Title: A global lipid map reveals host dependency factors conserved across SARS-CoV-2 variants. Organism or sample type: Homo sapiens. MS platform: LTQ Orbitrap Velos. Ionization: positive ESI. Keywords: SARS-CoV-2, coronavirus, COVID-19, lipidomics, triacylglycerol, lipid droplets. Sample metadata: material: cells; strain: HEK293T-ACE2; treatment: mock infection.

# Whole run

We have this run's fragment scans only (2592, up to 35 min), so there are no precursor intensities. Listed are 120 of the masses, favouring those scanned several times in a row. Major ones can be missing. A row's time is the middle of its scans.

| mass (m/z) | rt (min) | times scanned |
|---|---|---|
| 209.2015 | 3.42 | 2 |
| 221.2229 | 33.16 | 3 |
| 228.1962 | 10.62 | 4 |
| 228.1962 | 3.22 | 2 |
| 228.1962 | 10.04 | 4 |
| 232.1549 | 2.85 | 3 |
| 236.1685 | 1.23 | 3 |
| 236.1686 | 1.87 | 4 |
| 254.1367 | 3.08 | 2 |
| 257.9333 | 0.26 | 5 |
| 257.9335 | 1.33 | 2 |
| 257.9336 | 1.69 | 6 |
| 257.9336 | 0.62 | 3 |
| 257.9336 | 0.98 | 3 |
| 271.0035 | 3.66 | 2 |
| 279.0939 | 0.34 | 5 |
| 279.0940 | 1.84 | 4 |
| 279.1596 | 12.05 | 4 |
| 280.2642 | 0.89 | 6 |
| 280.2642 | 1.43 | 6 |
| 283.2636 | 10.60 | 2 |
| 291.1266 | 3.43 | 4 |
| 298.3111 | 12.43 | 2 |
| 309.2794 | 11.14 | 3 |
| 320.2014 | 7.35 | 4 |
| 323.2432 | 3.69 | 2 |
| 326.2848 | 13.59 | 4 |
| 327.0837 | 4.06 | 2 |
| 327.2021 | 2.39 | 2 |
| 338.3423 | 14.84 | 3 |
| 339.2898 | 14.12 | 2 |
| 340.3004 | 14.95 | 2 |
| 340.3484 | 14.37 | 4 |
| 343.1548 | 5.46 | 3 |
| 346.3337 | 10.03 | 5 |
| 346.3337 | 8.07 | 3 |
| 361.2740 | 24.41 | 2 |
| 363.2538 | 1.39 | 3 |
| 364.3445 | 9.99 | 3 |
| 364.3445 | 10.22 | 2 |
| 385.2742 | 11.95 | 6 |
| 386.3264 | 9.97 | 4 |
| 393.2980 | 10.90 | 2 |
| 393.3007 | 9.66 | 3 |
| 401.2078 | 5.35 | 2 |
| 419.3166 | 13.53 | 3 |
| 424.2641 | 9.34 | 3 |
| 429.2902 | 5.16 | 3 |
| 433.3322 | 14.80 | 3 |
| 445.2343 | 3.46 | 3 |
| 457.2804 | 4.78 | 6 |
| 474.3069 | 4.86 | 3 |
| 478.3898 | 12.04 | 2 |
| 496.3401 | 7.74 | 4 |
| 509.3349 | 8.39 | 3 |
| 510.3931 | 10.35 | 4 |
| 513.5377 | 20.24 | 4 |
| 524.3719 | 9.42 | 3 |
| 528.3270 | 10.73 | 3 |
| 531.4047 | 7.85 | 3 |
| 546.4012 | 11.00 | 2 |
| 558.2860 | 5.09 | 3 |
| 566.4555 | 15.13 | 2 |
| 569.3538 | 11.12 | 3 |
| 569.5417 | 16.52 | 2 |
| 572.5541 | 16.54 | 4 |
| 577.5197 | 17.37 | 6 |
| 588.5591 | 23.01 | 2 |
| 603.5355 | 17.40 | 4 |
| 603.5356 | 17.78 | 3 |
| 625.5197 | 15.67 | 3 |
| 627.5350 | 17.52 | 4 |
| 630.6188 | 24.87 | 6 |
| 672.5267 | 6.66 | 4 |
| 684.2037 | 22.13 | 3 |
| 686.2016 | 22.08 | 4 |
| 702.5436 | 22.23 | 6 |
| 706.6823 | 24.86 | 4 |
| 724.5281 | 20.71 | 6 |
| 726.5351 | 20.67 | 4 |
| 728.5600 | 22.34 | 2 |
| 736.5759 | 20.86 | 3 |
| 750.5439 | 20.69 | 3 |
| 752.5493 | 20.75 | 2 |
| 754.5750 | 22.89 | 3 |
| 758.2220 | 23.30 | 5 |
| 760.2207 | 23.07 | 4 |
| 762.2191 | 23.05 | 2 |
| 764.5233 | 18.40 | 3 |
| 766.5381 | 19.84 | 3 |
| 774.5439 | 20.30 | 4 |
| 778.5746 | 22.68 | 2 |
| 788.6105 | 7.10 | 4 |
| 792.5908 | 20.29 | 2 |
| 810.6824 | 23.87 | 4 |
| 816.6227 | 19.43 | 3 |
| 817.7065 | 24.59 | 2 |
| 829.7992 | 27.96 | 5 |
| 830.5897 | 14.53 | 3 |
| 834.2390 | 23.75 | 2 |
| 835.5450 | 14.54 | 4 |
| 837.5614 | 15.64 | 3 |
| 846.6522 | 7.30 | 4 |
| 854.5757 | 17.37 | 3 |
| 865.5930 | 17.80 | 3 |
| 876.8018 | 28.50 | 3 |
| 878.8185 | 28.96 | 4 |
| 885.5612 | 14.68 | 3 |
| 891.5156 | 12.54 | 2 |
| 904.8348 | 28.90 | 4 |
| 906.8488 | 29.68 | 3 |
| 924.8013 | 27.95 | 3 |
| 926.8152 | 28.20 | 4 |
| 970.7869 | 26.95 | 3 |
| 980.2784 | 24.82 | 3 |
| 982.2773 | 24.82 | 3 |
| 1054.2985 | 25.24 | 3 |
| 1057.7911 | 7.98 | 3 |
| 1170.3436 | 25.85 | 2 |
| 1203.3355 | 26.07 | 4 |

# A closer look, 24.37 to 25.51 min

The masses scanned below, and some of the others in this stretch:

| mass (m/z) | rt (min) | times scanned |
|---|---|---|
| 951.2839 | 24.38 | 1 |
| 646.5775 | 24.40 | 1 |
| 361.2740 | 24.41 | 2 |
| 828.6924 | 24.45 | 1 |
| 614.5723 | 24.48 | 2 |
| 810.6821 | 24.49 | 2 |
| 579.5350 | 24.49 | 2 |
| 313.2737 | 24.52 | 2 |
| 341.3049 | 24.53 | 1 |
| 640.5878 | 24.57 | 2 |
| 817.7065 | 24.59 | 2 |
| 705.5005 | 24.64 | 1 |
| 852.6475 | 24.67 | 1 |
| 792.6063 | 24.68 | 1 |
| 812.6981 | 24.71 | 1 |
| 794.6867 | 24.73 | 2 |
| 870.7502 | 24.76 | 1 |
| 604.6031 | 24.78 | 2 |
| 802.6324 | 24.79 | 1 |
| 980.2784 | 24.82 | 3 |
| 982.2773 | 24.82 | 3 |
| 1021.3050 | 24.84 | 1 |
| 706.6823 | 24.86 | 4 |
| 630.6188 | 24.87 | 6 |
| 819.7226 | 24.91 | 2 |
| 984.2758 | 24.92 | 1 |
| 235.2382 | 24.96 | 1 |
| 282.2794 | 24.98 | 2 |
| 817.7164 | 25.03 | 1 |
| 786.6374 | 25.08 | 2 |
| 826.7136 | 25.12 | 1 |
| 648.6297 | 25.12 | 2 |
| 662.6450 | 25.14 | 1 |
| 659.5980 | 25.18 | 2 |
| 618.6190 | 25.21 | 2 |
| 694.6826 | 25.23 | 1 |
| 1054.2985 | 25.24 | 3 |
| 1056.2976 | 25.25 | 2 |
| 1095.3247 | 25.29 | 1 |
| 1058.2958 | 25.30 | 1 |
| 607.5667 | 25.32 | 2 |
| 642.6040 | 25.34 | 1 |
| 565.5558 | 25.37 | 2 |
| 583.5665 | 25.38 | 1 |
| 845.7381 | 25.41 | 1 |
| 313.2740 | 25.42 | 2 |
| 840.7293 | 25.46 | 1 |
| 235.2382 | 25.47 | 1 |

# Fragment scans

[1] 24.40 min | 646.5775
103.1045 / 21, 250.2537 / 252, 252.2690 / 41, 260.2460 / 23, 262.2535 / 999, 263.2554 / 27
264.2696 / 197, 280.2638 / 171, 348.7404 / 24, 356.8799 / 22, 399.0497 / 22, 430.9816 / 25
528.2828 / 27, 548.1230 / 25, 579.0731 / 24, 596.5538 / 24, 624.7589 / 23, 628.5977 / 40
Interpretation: [M+H]+ of Cer 41:4;O3, C41H75NO4.

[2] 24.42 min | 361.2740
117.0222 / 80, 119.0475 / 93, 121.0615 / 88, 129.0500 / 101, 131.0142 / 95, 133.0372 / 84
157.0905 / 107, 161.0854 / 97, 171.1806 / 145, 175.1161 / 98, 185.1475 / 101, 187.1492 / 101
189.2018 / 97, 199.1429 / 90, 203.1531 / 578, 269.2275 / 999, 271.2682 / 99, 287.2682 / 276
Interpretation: Ion formula C23H37O3+; adduct and structure open. Much of the strong signal is not assigned to this ion.

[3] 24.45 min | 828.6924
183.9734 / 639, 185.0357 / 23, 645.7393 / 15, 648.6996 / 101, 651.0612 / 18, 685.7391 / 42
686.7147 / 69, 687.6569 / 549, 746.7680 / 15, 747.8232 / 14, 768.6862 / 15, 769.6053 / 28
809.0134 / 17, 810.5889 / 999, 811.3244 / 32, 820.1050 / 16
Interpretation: Ion formula probably C48H94NO9+. This scan alone may not settle the call.

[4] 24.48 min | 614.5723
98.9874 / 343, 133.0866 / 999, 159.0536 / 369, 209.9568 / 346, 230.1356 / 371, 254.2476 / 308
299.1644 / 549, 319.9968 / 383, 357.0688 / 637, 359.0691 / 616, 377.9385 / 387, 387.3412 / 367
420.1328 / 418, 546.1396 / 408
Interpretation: Ion formula probably C37H76NO5+.

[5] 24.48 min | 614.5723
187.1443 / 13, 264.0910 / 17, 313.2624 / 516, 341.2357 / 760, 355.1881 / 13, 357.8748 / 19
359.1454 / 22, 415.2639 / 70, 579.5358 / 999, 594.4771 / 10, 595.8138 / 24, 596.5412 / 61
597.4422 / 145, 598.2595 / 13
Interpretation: Ion formula probably C37H76NO5+.

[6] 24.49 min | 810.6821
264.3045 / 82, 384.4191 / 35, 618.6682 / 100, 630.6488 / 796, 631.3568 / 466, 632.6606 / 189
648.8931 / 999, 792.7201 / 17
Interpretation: Ion formula probably C48H92NO8+. This scan alone may not settle the call. Much of the strong signal is not assigned to this ion.

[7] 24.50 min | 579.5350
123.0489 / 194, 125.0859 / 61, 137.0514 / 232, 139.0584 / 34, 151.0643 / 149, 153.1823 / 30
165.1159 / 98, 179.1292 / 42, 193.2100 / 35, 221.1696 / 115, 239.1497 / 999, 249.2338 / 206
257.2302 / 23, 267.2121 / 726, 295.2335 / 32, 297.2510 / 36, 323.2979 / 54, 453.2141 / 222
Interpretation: Ion formula C37H71O4+; adduct and structure open. This scan alone may not settle the call. Much of the strong signal is not assigned to this ion.

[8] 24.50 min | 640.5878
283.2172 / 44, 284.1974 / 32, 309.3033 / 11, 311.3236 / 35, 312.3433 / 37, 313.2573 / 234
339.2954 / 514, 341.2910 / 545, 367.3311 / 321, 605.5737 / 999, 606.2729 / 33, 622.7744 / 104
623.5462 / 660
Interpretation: Ion formula C39H78NO5+; adduct and structure open.

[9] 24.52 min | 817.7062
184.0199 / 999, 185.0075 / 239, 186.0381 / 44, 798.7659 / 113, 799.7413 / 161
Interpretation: Ion formula probably C47H96N2O6P+. The selected precursor is its M+2 isotope peak.

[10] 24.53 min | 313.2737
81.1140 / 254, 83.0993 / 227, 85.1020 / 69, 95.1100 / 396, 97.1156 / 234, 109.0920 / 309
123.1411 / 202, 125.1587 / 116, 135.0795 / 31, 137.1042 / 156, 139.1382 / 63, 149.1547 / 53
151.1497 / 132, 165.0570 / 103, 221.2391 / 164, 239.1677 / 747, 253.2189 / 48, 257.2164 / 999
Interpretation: Ion formula C19H37O3+; adduct and structure open. This scan alone may not settle the call. Much of the strong signal is not assigned to this ion.

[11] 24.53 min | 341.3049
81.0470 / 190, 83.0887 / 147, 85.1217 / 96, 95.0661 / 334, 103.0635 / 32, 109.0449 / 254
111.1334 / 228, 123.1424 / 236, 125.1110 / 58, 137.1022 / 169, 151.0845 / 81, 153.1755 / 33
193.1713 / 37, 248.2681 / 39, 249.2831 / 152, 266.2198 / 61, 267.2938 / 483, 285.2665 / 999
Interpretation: Ion formula probably C21H41O3+. This scan alone may not settle the call. Much of the strong signal is not assigned to this ion.

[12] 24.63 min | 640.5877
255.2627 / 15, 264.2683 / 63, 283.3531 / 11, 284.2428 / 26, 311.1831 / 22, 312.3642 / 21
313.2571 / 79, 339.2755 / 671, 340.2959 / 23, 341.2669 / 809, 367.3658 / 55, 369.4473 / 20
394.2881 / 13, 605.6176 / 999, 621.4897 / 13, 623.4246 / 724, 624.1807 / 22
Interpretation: Ion formula probably C39H78NO5+. Much of the strong signal is not assigned to this ion.

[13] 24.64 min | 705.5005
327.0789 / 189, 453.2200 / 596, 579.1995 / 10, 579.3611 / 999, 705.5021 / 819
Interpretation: Ion formula probably C45H70O4P+. This scan alone may not settle the call.
Structure candidates for C45H69O4P [M+H]+, most likely first:
  tris(2-nonylphenyl) phosphate, CCCCCCCCCc1ccccc1OP(=O)(Oc1ccccc1CCCCCCCCC)Oc1ccccc1CCCCCCCCC 0.22
  tris(4-nonylphenyl) phosphate, CCCCCCCCCc1ccc(OP(=O)(Oc2ccc(CCCCCCCCC)cc2)Oc2ccc(CCCCCCCCC)cc2)cc1 0.03
  none of these 0.75

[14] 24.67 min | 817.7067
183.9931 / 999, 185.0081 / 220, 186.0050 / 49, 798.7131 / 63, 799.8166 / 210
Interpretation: A weak lead: SM 42:1;O2, C47H95N2O6P, [M+H]+. The selected precursor is its M+2 isotope peak.

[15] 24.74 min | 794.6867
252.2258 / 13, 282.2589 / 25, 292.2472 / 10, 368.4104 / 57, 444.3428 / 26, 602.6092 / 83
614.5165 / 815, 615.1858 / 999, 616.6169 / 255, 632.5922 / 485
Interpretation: Ion formula C48H92NO7+; adduct and structure open. This scan alone may not settle the call.

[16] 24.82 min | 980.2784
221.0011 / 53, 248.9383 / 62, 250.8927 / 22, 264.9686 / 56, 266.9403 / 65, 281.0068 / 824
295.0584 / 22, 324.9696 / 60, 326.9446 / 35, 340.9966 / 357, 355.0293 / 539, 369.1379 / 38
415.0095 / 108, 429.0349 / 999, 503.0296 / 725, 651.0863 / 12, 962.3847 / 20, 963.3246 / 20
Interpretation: Likely siloxane background ion. This scan alone may not settle the call.

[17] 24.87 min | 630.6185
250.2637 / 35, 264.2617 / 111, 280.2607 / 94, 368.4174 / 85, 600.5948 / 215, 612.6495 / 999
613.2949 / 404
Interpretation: Ion formula C42H80NO2+; adduct and structure open. This scan alone may not settle the call. Much of the strong signal is not assigned to this ion.

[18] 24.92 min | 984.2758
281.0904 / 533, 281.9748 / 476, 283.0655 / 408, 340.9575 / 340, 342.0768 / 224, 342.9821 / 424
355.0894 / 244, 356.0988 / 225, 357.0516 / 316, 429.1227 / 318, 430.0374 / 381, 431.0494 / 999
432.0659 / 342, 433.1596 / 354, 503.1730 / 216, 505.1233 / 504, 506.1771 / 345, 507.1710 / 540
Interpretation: Likely siloxane background ion. This scan alone may not settle the call.

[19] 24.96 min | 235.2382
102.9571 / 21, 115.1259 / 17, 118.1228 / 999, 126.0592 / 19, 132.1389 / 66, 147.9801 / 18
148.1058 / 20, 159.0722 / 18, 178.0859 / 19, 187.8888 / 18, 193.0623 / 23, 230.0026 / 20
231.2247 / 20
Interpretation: Ion formula probably C12H31N2O2+.

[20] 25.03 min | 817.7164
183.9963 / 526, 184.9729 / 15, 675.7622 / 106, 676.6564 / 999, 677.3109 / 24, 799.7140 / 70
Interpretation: Ion formula probably C47H98N2O6P+. This scan alone may not settle the call.

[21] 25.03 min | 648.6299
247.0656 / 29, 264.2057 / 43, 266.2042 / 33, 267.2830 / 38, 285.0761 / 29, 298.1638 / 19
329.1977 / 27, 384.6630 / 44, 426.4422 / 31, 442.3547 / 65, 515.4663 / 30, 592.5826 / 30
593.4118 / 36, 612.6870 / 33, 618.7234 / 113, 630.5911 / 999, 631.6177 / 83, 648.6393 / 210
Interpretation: Ion formula probably C42H82NO3+. This scan alone may not settle the call.

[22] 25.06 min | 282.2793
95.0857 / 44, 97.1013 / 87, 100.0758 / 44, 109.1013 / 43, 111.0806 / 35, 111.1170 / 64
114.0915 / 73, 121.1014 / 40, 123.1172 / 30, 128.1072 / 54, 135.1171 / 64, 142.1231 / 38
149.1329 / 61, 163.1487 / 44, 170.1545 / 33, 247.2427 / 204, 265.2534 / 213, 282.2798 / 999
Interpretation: A weak lead: FA 18:1 amide, C18H35NO, [M+H]+.

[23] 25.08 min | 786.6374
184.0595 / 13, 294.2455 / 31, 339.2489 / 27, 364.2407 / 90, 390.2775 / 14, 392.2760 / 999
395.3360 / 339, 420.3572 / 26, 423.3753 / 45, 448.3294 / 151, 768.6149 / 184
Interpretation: Ion formula probably C45H89NO7P+. This scan alone may not settle the call.

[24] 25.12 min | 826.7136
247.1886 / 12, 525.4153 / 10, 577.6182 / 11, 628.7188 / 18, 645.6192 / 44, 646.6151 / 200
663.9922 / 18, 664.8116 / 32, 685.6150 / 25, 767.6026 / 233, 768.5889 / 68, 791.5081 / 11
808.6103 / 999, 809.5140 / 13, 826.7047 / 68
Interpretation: Ion formula probably C49H96NO8+. This scan alone may not settle the call. Much of the strong signal is not assigned to this ion.

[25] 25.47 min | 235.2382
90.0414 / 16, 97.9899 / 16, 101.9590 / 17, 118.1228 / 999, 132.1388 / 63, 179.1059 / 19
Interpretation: Ion formula C12H31N2O2+; adduct and structure open.

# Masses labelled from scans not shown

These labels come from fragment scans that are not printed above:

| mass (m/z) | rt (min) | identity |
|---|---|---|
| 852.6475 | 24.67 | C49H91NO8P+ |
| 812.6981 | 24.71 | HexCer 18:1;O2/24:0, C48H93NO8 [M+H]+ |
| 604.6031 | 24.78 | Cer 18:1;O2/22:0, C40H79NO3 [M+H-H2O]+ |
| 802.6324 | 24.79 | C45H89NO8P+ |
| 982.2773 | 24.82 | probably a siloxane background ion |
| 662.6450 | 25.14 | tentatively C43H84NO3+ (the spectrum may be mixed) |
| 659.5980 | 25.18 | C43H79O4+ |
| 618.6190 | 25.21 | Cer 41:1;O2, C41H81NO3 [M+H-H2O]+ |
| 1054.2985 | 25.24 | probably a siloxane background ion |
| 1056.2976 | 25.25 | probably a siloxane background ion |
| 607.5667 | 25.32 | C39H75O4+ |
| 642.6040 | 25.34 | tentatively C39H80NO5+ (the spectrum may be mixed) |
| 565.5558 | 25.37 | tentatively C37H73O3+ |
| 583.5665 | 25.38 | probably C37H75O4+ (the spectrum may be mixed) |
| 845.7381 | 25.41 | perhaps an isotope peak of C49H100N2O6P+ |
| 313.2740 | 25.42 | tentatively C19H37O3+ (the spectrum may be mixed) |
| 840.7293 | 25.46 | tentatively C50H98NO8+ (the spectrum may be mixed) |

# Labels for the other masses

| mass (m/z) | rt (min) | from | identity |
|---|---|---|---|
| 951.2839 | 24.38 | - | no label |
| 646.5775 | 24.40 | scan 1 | Cer 41:4;O3, C41H75NO4 [M+H]+ |
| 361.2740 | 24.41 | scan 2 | probably C23H37O3+ (the spectrum may be mixed) |
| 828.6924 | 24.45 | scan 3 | tentatively C48H94NO9+ |
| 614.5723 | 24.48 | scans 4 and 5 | tentatively C37H76NO5+ |
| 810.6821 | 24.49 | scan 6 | tentatively C48H92NO8+ (the spectrum may be mixed) |
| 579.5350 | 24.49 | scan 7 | probably C37H71O4+ (the spectrum may be mixed) |
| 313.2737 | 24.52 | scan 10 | probably C19H37O3+ (the spectrum may be mixed) |
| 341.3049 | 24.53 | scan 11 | tentatively C21H41O3+ (the spectrum may be mixed) |
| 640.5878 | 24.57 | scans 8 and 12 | probably C39H78NO5+ |
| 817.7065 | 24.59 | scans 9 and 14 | perhaps an isotope peak of C47H96N2O6P+ |
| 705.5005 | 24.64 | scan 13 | tentatively C45H70O4P+ |
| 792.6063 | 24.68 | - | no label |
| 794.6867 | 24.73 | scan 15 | probably C48H92NO7+ |
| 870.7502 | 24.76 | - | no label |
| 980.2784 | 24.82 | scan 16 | probably a siloxane background ion |
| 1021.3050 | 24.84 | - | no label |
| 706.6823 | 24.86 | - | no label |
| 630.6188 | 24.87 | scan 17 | probably C42H80NO2+ (the spectrum may be mixed) |
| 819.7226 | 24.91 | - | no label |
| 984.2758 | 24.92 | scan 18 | probably a siloxane background ion |
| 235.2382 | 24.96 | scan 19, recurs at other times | tentatively C12H31N2O2+ (perhaps background, or a peak's tail) |
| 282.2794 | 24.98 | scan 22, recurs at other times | tentatively FA 18:1 amide, C18H35NO [M+H]+, usually a lab contaminant (perhaps background, or a peak's tail) |
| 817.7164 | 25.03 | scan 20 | tentatively C47H98N2O6P+ |
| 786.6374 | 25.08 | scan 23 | tentatively C45H89NO7P+ |
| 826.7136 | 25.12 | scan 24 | tentatively C49H96NO8+ (the spectrum may be mixed) |
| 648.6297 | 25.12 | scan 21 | tentatively C42H82NO3+ |
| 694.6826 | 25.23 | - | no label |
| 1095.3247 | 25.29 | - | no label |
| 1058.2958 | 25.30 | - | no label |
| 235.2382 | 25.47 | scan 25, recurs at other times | C12H31N2O2+ (perhaps background, or a peak's tail) |